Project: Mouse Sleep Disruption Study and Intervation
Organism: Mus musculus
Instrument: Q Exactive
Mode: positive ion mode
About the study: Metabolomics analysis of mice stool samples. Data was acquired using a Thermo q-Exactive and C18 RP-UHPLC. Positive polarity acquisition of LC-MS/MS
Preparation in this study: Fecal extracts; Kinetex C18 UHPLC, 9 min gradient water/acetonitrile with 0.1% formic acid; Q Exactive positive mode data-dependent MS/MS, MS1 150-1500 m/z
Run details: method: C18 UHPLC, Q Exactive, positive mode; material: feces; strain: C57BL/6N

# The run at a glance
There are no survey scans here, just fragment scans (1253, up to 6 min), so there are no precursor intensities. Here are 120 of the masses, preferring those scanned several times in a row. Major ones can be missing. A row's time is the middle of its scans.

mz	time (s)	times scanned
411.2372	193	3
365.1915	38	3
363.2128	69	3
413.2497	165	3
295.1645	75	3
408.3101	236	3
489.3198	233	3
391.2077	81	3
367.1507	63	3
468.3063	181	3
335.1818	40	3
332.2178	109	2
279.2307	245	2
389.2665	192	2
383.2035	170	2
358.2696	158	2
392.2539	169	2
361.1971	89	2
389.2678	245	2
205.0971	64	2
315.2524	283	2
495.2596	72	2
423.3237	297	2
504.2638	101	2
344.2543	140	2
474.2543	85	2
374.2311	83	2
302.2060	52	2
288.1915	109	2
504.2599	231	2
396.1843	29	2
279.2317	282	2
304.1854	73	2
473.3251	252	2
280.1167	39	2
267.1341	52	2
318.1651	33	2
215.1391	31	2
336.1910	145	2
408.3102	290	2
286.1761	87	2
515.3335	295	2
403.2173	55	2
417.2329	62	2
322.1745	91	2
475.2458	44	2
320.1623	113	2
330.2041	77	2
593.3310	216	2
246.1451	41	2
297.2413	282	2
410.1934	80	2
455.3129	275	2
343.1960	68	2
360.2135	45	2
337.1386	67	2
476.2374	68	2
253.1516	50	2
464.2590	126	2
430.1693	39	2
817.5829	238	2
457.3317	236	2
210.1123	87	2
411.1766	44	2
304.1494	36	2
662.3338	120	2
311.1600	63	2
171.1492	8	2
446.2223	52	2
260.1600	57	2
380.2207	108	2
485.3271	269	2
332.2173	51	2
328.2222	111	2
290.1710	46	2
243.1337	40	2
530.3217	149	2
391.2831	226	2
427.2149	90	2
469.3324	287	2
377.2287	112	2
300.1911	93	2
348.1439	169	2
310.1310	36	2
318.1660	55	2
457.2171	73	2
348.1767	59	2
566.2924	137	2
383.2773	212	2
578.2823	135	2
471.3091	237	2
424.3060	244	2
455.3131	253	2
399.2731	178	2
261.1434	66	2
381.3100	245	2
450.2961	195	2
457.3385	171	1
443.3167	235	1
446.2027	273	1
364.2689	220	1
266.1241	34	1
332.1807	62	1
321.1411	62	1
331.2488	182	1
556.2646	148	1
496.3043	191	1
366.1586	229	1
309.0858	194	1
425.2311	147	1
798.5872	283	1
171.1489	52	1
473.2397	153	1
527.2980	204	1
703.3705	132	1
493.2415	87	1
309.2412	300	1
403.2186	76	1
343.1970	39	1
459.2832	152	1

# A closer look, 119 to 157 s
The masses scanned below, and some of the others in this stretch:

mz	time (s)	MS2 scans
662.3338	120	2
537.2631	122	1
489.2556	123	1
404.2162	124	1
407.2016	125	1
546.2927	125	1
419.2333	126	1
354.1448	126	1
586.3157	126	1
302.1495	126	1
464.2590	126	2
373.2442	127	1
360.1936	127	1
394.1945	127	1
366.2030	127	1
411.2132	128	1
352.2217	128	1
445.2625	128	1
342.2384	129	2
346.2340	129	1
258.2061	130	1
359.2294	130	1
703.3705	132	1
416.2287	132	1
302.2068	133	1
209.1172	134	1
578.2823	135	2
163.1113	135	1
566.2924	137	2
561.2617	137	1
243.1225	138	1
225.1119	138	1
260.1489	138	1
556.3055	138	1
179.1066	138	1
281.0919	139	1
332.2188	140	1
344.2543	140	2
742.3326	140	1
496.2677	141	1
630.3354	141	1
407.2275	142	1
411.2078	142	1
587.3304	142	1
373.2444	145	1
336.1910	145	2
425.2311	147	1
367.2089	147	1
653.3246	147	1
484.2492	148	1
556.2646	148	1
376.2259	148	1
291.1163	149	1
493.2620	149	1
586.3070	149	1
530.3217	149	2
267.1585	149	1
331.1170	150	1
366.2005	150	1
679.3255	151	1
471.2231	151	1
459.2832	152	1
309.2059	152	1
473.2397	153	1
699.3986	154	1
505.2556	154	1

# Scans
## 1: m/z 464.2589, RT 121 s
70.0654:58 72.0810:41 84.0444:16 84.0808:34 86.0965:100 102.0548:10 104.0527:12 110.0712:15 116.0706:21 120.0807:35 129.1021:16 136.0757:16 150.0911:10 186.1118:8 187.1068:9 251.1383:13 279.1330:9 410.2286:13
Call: Mass differences fit 3 H2O to 410.2286. Fragments with one fitting formula: 116.0706 C5H10NO2+, 102.0548 C4H8NO2+, 86.0965 C5H12N+, 84.0808 C5H10N+, 84.0444 C4H6NO+, 72.0810 C4H10N+, 70.0654 C4H8N+.

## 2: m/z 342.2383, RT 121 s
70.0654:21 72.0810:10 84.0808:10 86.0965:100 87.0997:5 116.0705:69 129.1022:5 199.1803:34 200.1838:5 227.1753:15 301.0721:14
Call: [M+H]+ of C17H31N3O4; a weak lead is Ile-Ile-Pro, CCC(C)C(N)C(=O)NC(C(=O)N1CCCC1C(=O)O)C(C)CC or something close to it. Confidence 0.52. Class: Carboxylic acids and derivatives.
Structure candidates for C17H31N3O4 [M+H]+, most likely first: Ile-Ile-Pro, CCC(C)C(N)C(=O)NC(C(=O)N1CCCC1C(=O)O)C(C)CC, p=25%; Ile-Leu-Pro, CCC(C)C(N)C(=O)NC(CC(C)C)C(=O)N1CCCC1C(=O)O, p=8%; Leu-Ile-Pro, CCC(C)C(NC(=O)C(N)CC(C)C)C(=O)N1CCCC1C(=O)O, p=5%; Leu-Leu-Pro, CC(C)CC(N)C(=O)NC(CC(C)C)C(=O)N1CCCC1C(=O)O, p=5%; other, p=57%
Fragment ions: 227.1753 C12H23N2O2+ (loss of C5H9NO2); 199.1803 C11H23N2O+ (loss of C6H9NO3); 116.0705 C5H10NO2+; 86.0965 C5H12N+; 84.0808 C5H10N+; 72.0810 C4H10N+; 70.0654 C4H8N+

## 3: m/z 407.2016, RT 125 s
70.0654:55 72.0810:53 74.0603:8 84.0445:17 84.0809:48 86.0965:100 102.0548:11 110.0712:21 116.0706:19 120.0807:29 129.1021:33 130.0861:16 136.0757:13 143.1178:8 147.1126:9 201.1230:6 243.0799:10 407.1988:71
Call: Fragments with one fitting formula: 116.0706 C5H10NO2+, 102.0548 C4H8NO2+, 86.0965 C5H12N+, 84.0809 C5H10N+, 84.0445 C4H6NO+, 74.0603 C3H8NO+, 72.0810 C4H10N+, 70.0654 C4H8N+.

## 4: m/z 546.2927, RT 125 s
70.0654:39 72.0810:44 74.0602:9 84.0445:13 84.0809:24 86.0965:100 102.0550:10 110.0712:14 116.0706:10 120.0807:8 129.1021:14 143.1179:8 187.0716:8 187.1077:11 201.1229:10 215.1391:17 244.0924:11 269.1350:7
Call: Fragments with one fitting formula: 116.0706 C5H10NO2+, 102.0550 C4H8NO2+, 86.0965 C5H12N+, 84.0809 C5H10N+, 84.0445 C4H6NO+, 74.0602 C3H8NO+, 72.0810 C4H10N+, 70.0654 C4H8N+.

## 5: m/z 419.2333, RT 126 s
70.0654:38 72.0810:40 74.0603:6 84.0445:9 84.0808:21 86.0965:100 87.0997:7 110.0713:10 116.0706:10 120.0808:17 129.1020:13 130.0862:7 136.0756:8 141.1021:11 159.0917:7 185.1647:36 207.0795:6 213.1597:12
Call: Fragments with one fitting formula: 116.0706 C5H10NO2+, 86.0965 C5H12N+, 84.0808 C5H10N+, 84.0445 C4H6NO+, 74.0603 C3H8NO+, 72.0810 C4H10N+, 70.0654 C4H8N+. Ranked ion formulas (unconfirmed): C26H31N2O3+ 0.10.

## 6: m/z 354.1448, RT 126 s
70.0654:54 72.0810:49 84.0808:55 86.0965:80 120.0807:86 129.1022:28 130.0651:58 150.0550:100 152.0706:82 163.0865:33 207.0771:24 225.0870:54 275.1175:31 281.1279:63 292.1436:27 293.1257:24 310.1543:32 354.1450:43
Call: Likely formula C19H19N3O4 ([M+H]+, ion C19H20N3O4+). A better scan would help confirm this. Confidence 0.79.
Structure candidates for C19H19N3O4 [M+H]+, most likely first: Cc1ncc(CO)c(C2NC(C(=O)O)Cc3c2[nH]c2ccccc32)c1O, p=33%; Cc1ncc(CO)c(C=NC(Cc2c[nH]c3ccccc23)C(=O)O)c1O, p=7%; other, p=60%
Fragment ions: 354.1450 C19H20N3O4+ precursor; 310.1543 C18H20N3O2+ (loss of CO2); 292.1436 C18H18N3O+ (loss of CH2O3); 281.1279 C17H17N2O2+ (loss of C2H3NO2); 275.1175 C18H15N2O+ (loss of CH5NO3); 225.0870 C10H13N2O4+ (loss of C9H7N); 207.0771 C10H11N2O3+ (loss of C9H9NO); 163.0865 C9H11N2O+ (loss of C10H9NO3); 152.0706 C8H10NO2+; 150.0550 C8H8NO2+; 130.0651 C9H8N+; 86.0965 C5H12N+; 84.0808 C5H10N+; 72.0810 C4H10N+; 70.0654 C4H8N+

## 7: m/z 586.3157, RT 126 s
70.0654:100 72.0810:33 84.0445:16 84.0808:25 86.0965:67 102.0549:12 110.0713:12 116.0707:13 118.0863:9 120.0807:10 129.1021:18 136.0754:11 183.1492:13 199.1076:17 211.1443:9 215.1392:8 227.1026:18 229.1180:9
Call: Fragments with one fitting formula: 118.0863 C5H12NO2+, 116.0707 C5H10NO2+, 102.0549 C4H8NO2+, 86.0965 C5H12N+, 84.0808 C5H10N+, 84.0445 C4H6NO+, 72.0810 C4H10N+, 70.0654 C4H8N+.

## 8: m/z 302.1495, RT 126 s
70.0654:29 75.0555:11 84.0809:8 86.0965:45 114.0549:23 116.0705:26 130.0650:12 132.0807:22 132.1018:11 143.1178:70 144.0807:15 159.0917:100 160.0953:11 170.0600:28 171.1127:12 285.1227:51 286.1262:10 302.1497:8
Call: [M+H]+ of C16H19N3O3; probably trp-pro, NC(Cc1c[nH]c2ccccc12)C(=O)N1CCCC1C(=O)O or a near isomer. Confidence 0.80. Class: Carboxylic acids and derivatives.
Fragment ions: 302.1497 C16H20N3O3+ precursor; 285.1227 C16H17N2O3+ (loss of NH3); 171.1127 C8H15N2O2+ (loss of C8H5NO); 170.0600 C11H8NO+ (loss of C5H12N2O2); 159.0917 C10H11N2+ (loss of C6H9NO3); 144.0807 C10H10N+ (loss of C6H10N2O3); 143.1178 C7H15N2O+ (loss of C9H5NO2); 132.1018 C6H14NO2+ (loss of C10H6N2O); 132.0807 C9H10N+ (loss of C7H10N2O3); 130.0650 C9H8N+ (loss of C7H12N2O3); 116.0705 C5H10NO2+ (loss of C11H10N2O); 114.0549 C5H8NO2+ (loss of C11H12N2O); 86.0965 C5H12N+; 84.0809 C5H10N+; 75.0555 C2H7N2O+; 70.0654 C4H8N+

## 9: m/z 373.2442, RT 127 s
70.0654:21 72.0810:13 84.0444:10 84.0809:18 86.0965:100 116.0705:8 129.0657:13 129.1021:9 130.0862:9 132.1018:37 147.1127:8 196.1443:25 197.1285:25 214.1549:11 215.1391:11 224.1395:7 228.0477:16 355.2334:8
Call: Likely formula C17H32N4O5 ([M+H]+, ion C17H33N4O5+). Confidence 0.96.
Structure candidates for C17H32N4O5 [M+H]+, most likely first: Gln-Ile-Leu, CCC(C)C(NC(=O)C(N)CCC(N)=O)C(=O)NC(CC(C)C)C(=O)O, p=8%; Gln-Leu-Ile, CCC(C)C(NC(=O)C(CC(C)C)NC(=O)C(N)CCC(N)=O)C(=O)O, p=5%; Gln-Leu-Leu, CC(C)CC(NC(=O)C(CC(C)C)NC(=O)C(N)CCC(N)=O)C(=O)O, p=5%; other, p=82%
Fragment ions: 355.2334 C17H31N4O4+ (loss of H2O); 224.1395 C11H18N3O2+ (loss of C6H15NO3); 215.1391 C10H19N2O3+ (loss of C7H14N2O2); 214.1549 C10H20N3O2+ (loss of C7H13NO3); 197.1285 C10H17N2O2+ (loss of C7H16N2O3); 196.1443 C10H18N3O+ (loss of C7H15NO4); 147.1127 C6H15N2O2+; 132.1018 C6H14NO2+; 129.0657 C5H9N2O2+; 116.0705 C5H10NO2+; 86.0965 C5H12N+; 84.0809 C5H10N+; 84.0444 C4H6NO+; 72.0810 C4H10N+; 70.0654 C4H8N+

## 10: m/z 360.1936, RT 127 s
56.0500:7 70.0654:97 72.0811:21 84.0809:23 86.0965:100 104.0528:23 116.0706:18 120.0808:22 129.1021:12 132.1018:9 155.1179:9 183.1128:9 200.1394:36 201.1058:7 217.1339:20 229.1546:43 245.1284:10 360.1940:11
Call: Likely formula C16H29N3O4S ([M+H]+, ion C16H30N3O4S+). A better scan would help confirm this. Confidence 0.83.
Structure candidates for C16H29N3O4S [M+H]+, most likely first: Met-Pro-Leu, CSCCC(N)C(=O)N1CCCC1C(=O)NC(CC(C)C)C(=O)O, p=16%; Met-Pro-Ile, CCC(C)C(NC(=O)C1CCCN1C(=O)C(N)CCSC)C(=O)O, p=13%; other, p=71%
Fragment ions: 360.1940 C16H30N3O4S+ precursor; 245.1284 C14H17N2O2+; 229.1546 C11H21N2O3+ (loss of C5H9NOS); 217.1339 C13H17N2O+; 201.1058 C9H17N2OS+ (loss of C7H13NO3); 200.1394 C9H18N3O2+ (loss of C7H12O2S); 183.1128 C9H15N2O2+ (loss of C7H15NO2S); 155.1179 C8H15N2O+; 132.1018 C6H14NO2+; 116.0706 C5H10NO2+; 104.0528 C4H10NS+; 86.0965 C5H12N+; 84.0809 C5H10N+; 72.0811 C4H10N+; 70.0654 C4H8N+; 56.0500 C3H6N+

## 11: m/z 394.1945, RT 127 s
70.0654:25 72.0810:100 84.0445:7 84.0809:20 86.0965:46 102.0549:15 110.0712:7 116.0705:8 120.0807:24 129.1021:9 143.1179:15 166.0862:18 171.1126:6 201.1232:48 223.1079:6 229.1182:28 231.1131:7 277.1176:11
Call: [M+H]+ of C19H27N3O6; a weak lead is Val-Glu-Phe, CC(C)C(N)C(=O)NC(CCC(=O)O)C(=O)NC(Cc1ccccc1)C(=O)O or something close to it. Confidence 0.69. Class: Carboxylic acids and derivatives.
Fragment ions: 277.1176 C14H17N2O4+ (loss of C5H11NO2); 231.1131 C13H15N2O2+ (loss of C6H13NO4); 229.1182 C10H17N2O4+ (loss of C9H11NO2); 223.1079 C11H15N2O3+ (loss of C8H13NO3); 201.1232 C9H17N2O3+ (loss of C10H11NO3); 171.1126 C8H15N2O2+; 166.0862 C9H12NO2+; 143.1179 C7H15N2O+; 116.0705 C5H10NO2+; 110.0712 C5H8N3+; 102.0549 C4H8NO2+; 86.0965 C5H12N+; 84.0809 C5H10N+; 84.0445 C4H6NO+; 72.0810 C4H10N+; 70.0654 C4H8N+

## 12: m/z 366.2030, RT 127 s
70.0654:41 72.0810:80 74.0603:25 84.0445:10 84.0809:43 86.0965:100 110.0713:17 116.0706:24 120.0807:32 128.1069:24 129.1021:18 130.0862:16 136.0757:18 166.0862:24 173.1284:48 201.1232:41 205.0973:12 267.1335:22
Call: [M+H]+ of C18H27N3O5; a weak lead is Ser-Ile-Phe, CCC(C)C(NC(=O)C(N)CO)C(=O)NC(Cc1ccccc1)C(=O)O or something close to it. Confidence 0.51. Class: Polypeptides.
Fragment ions: 267.1335 C13H19N2O4+ (loss of C5H9NO); 205.0973 C11H13N2O2+ (loss of C7H15NO3); 201.1232 C9H17N2O3+ (loss of C9H11NO2); 173.1284 C8H17N2O2+ (loss of C10H11NO3); 166.0862 C9H12NO2+; 136.0757 C8H10NO+; 128.1069 C7H14NO+; 116.0706 C5H10NO2+; 110.0713 C5H8N3+; 86.0965 C5H12N+; 84.0809 C5H10N+; 84.0445 C4H6NO+; 74.0603 C3H8NO+; 72.0810 C4H10N+; 70.0654 C4H8N+

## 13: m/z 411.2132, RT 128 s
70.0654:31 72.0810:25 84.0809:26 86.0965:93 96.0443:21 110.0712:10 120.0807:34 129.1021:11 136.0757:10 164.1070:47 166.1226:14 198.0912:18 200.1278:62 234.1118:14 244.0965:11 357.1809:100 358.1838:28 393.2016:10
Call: Likely formula C20H30N2O7 ([M+H]+, ion C20H31N2O7+). A better scan would help confirm this. Confidence 0.73.
Fragment ions: 393.2016 C20H29N2O6+ (loss of H2O); 357.1809 C20H25N2O4+ (loss of 3 H2O); 234.1118 C13H16NO3+ (loss of C7H15NO4); 200.1278 C10H18NO3+; 198.0912 C13H12NO+; 166.1226 C10H16NO+; 164.1070 C10H14NO+; 136.0757 C8H10NO+; 96.0443 C5H6NO+; 86.0965 C5H12N+; 84.0809 C5H10N+; 72.0810 C4H10N+; 70.0654 C4H8N+

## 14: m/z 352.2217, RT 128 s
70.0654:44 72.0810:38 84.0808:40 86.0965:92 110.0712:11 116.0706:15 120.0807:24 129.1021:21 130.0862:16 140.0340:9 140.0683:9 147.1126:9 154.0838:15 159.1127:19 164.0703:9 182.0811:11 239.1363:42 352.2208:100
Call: Likely formula C16H31N3O4 ([M+Na]+, ion C16H31N3NaO4+). Confidence 0.74.
Structure candidates for C16H31N3O4 [M+Na]+, most likely first: Val-Val-Ile, CCC(C)C(NC(=O)C(NC(=O)C(N)C(C)C)C(C)C)C(=O)O, p=10%; Val-Val-Leu, CC(C)CC(NC(=O)C(NC(=O)C(N)C(C)C)C(C)C)C(=O)O, p=3%; other, p=87%
Fragment ions: 352.2208 C16H31N3NaO4+ precursor; 239.1363 C10H20N2NaO3+ (loss of C6H11NO); 182.0811 C9H12NO3+; 164.0703 C9H10NO2+; 159.1127 C7H15N2O2+ (loss of C9H16NNaO2); 154.0838 C6H13NNaO2+ (loss of C10H18N2O2); 147.1126 C6H15N2O2+; 140.0683 C5H11NNaO2+; 140.0340 C6H6NO3+; 116.0706 C5H10NO2+; 110.0712 C5H8N3+; 86.0965 C5H12N+; 84.0808 C5H10N+; 72.0810 C4H10N+; 70.0654 C4H8N+

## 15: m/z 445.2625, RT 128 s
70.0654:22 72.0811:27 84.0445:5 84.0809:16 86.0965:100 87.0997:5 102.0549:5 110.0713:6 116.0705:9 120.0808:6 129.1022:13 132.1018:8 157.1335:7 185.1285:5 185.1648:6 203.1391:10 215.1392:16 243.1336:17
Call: Likely formula C20H36N4O7 ([M+H]+, ion C20H37N4O7+). A better scan would help confirm this. Confidence 0.85.
Fragment ions: 243.1336 C11H19N2O4+; 215.1392 C10H19N2O3+; 203.1391 C9H19N2O3+; 185.1648 C10H21N2O+; 185.1285 C9H17N2O2+; 157.1335 C8H17N2O+; 132.1018 C6H14NO2+; 116.0705 C5H10NO2+; 110.0713 C5H8N3+; 102.0549 C4H8NO2+; 86.0965 C5H12N+; 84.0809 C5H10N+; 84.0445 C4H6NO+; 72.0811 C4H10N+; 70.0654 C4H8N+

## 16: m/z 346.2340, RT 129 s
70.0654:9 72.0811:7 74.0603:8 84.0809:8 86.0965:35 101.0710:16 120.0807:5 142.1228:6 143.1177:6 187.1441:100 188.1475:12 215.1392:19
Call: Likely formula C16H31N3O5 ([M+H]+, ion C16H32N3O5+). Confidence 0.97. Class: Polypeptides.
Structure candidates for C16H31N3O5 [M+H]+, most likely first: Thr-Ile-Ile, CCC(C)C(NC(=O)C(NC(=O)C(N)C(C)O)C(C)CC)C(=O)O, p=13%; Thr-Ile-Leu, CCC(C)C(NC(=O)C(N)C(C)O)C(=O)NC(CC(C)C)C(=O)O, p=7%; Thr-Leu-Ile, CCC(C)C(NC(=O)C(CC(C)C)NC(=O)C(N)C(C)O)C(=O)O, p=5%; other, p=75%
Fragment ions: 215.1392 C10H19N2O3+ (loss of C6H13NO2); 187.1441 C9H19N2O2+ (loss of C7H13NO3); 143.1177 C7H15N2O+; 142.1228 C8H16NO+; 101.0710 C4H9N2O+; 86.0965 C5H12N+; 84.0809 C5H10N+; 74.0603 C3H8NO+; 72.0811 C4H10N+; 70.0654 C4H8N+

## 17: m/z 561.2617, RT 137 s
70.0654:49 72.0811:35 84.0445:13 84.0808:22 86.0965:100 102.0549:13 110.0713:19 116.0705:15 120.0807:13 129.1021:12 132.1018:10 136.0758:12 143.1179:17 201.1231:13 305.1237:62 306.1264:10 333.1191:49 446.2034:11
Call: The ion is C24H38N6NaO8+. This ion alone may not settle the call. Confidence 0.95.
Fragment ions: 333.1191 C15H17N4O5+; 201.1231 C9H17N2O3+; 143.1179 C7H15N2O+; 136.0758 C8H10NO+; 132.1018 C6H14NO2+; 116.0705 C5H10NO2+; 110.0713 C5H8N3+; 102.0549 C4H8NO2+; 86.0965 C5H12N+; 84.0808 C5H10N+; 84.0445 C4H6NO+; 72.0811 C4H10N+; 70.0654 C4H8N+

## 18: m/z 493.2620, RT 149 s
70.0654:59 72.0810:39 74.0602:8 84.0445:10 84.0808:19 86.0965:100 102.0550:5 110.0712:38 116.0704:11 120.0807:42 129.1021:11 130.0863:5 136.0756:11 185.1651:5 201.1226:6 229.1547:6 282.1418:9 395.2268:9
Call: Likely formula C24H36N4O7 ([M+H]+, ion C24H37N4O7+). Confidence 0.89. Class: Polypeptides. A better scan would help confirm this.
Structure candidates for C24H36N4O7 [M+H]+, most likely first: CC(C)CC(NC(=O)C(N)C(C)C)C(=O)NC(CC(=O)O)C(=O)NC(Cc1ccccc1)C(=O)O (in silico), p=12%; other, p=88%
Fragment ions: 395.2268 C19H31N4O5+ (loss of C5H6O2); 229.1547 C11H21N2O3+; 201.1226 C9H17N2O3+; 185.1651 C10H21N2O+; 136.0756 C8H10NO+; 116.0704 C5H10NO2+; 110.0712 C5H8N3+; 102.0550 C4H8NO2+; 86.0965 C5H12N+; 84.0808 C5H10N+; 84.0445 C4H6NO+; 74.0602 C3H8NO+; 72.0810 C4H10N+; 70.0654 C4H8N+

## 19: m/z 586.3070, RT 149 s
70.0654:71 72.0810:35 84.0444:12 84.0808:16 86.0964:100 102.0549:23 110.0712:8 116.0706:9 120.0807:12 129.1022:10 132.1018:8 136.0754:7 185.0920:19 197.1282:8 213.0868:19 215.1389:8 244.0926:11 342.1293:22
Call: [M+H]+ of C26H43N5O10; a weak lead is CCC(C)C(NC(=O)C(CC(=O)O)NC(=O)C(NC(=O)C1CCCN1C(=O)C(N)CCC(=O)O)C(C)CC)C(=O)O or something close to it. Confidence 0.52. Class: Polypeptides.
Fragment ions: 342.1293 C14H20N3O7+; 244.0926 C9H14N3O5+; 215.1389 C10H19N2O3+; 213.0868 C9H13N2O4+; 197.1282 C10H17N2O2+; 185.0920 C8H13N2O3+; 136.0754 C8H10NO+; 132.1018 C6H14NO2+; 116.0706 C5H10NO2+; 110.0712 C5H8N3+; 102.0549 C4H8NO2+; 86.0964 C5H12N+; 84.0808 C5H10N+; 84.0444 C4H6NO+; 72.0810 C4H10N+; 70.0654 C4H8N+

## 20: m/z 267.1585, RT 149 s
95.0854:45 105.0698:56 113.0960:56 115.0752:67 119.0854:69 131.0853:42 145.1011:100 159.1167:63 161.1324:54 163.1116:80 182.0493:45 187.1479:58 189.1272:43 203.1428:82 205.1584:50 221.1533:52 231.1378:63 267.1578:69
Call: Mass differences fit 2 H2O to 231.1378, CH2O2 to 221.1533, CH2O2 + H2O to 203.1428. Fragments with one fitting formula: 161.1324 C12H17+, 159.1167 C12H15+, 145.1011 C11H13+, 131.0853 C10H11+, 119.0854 C9H11+, 105.0698 C8H9+, 95.0854 C7H11+.

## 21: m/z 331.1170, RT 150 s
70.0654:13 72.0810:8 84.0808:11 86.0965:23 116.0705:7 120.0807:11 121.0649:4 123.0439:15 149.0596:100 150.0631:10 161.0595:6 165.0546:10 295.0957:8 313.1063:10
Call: Fragments with one fitting formula: 116.0705 C5H10NO2+, 86.0965 C5H12N+, 84.0808 C5H10N+, 72.0810 C4H10N+, 70.0654 C4H8N+. Ranked ion formulas (unconfirmed): C10H25N2O6P2+ 0.09.

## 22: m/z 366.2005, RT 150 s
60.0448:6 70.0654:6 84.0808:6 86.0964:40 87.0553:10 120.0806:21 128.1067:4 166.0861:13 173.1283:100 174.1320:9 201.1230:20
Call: [M+H]+ of C18H27N3O5; a weak lead is Ser-Leu-Phe, CC(C)CC(NC(=O)C(N)CO)C(=O)NC(Cc1ccccc1)C(=O)O or something close to it. Confidence 0.53. Class: Polypeptides.
Structure candidates for C18H27N3O5 [M+H]+, most likely first: Ser-Leu-Phe, CC(C)CC(NC(=O)C(N)CO)C(=O)NC(Cc1ccccc1)C(=O)O, p=26%; Ser-Ile-Phe, CCC(C)C(NC(=O)C(N)CO)C(=O)NC(Cc1ccccc1)C(=O)O, p=7%; other, p=67%
Fragment ions: 201.1230 C9H17N2O3+ (loss of C9H11NO2); 173.1283 C8H17N2O2+ (loss of C10H11NO3); 166.0861 C9H12NO2+; 128.1067 C7H14NO+; 87.0553 C3H7N2O+; 86.0964 C5H12N+; 84.0808 C5H10N+; 70.0654 C4H8N+; 60.0448 C2H6NO+

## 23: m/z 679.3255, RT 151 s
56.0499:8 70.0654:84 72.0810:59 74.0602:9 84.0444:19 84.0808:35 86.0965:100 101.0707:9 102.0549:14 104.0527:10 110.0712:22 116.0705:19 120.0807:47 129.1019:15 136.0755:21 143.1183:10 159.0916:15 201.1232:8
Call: Tentative composition C31H47N6O11+. A better scan would help confirm this. Confidence 0.86.
Fragment ions: 201.1232 C9H17N2O3+; 159.0916 C10H11N2+; 143.1183 C7H15N2O+; 136.0755 C8H10NO+; 116.0705 C5H10NO2+; 110.0712 C5H8N3+; 102.0549 C4H8NO2+; 101.0707 C4H9N2O+; 86.0965 C5H12N+; 84.0808 C5H10N+; 84.0444 C4H6NO+; 74.0602 C3H8NO+; 72.0810 C4H10N+; 70.0654 C4H8N+; 56.0499 C3H6N+

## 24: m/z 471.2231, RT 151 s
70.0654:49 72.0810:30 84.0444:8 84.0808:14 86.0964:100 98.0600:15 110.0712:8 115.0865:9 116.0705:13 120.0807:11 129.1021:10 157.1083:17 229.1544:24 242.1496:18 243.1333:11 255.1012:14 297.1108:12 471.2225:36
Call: Fragments with one fitting formula: 116.0705 C5H10NO2+, 115.0865 C5H11N2O+, 86.0964 C5H12N+, 84.0808 C5H10N+, 84.0444 C4H6NO+, 72.0810 C4H10N+, 70.0654 C4H8N+.

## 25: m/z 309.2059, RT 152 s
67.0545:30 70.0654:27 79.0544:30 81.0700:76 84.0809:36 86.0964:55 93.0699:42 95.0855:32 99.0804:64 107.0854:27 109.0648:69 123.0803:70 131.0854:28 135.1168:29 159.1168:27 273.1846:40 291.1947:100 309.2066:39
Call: Mass differences fit H2O to 291.1947, 2 H2O to 273.1846. Fragments with one fitting formula: 159.1168 C12H15+, 135.1168 C10H15+, 131.0854 C10H11+, 107.0854 C8H11+, 95.0855 C7H11+, 93.0699 C7H9+, 86.0964 C5H12N+, 84.0809 C5H10N+, 81.0700 C6H9+, 79.0544 C6H7+, 70.0654 C4H8N+, 67.0545 C5H7+.

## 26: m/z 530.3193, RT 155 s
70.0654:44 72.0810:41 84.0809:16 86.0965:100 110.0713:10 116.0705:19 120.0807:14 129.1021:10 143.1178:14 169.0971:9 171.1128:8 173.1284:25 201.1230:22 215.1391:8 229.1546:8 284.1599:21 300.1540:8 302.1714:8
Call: Fragments with one fitting formula: 116.0705 C5H10NO2+, 86.0965 C5H12N+, 84.0809 C5H10N+, 72.0810 C4H10N+, 70.0654 C4H8N+.

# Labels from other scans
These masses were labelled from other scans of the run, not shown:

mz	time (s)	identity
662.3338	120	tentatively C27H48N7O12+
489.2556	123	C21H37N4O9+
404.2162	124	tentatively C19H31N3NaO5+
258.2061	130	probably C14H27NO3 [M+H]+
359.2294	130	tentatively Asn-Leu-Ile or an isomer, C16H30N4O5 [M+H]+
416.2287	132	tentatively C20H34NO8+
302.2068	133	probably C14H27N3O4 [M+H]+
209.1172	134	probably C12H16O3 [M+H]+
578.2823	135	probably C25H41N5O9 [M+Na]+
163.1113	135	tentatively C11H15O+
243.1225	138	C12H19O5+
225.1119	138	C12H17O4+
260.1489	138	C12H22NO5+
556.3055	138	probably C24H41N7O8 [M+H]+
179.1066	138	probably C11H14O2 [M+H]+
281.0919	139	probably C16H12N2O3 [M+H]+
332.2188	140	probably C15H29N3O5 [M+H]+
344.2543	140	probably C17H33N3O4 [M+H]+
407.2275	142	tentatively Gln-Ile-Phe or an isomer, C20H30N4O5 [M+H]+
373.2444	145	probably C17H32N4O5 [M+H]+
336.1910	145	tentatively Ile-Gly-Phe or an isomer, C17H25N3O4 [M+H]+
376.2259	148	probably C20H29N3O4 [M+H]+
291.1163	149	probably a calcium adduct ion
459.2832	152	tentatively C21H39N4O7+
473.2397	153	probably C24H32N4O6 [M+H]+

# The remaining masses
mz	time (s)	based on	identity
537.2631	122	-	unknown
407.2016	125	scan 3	unknown
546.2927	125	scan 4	unknown
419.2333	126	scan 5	unknown
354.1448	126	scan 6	probably C19H19N3O4 [M+H]+
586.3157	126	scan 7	unknown
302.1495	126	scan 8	likely trp-pro or an isomer, C16H19N3O3 [M+H]+
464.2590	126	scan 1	unknown
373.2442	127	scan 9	probably C17H32N4O5 [M+H]+
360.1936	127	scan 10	probably C16H29N3O4S [M+H]+
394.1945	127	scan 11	tentatively Val-Glu-Phe or an isomer, C19H27N3O6 [M+H]+
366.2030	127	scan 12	tentatively Ser-Ile-Phe or an isomer, C18H27N3O5 [M+H]+
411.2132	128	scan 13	probably C20H30N2O7 [M+H]+
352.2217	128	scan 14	probably C16H31N3O4 [M+Na]+
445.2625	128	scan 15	probably C20H36N4O7 [M+H]+
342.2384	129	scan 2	tentatively Ile-Ile-Pro or an isomer, C17H31N3O4 [M+H]+
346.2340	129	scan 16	probably C16H31N3O5 [M+H]+
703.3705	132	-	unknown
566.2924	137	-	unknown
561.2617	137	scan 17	probably C24H38N6NaO8+
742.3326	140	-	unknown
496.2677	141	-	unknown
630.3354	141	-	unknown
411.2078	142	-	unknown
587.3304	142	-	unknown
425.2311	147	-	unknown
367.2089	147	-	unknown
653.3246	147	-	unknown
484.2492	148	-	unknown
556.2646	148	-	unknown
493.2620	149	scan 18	probably C24H36N4O7 [M+H]+
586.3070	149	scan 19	tentatively CCC(C)C(NC(=O)C(CC(=O)O)NC(=O)C(NC(=O)C1CCCN1C(=O)C(N)CCC(=O)O)C(C)CC)C(=O)O or an isomer, C26H43N5O10 [M+H]+
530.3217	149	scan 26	unknown
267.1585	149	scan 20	unknown
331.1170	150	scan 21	unknown
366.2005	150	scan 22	tentatively Ser-Leu-Phe or an isomer, C18H27N3O5 [M+H]+
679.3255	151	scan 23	tentatively C31H47N6O11+
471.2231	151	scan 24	unknown
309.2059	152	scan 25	unknown
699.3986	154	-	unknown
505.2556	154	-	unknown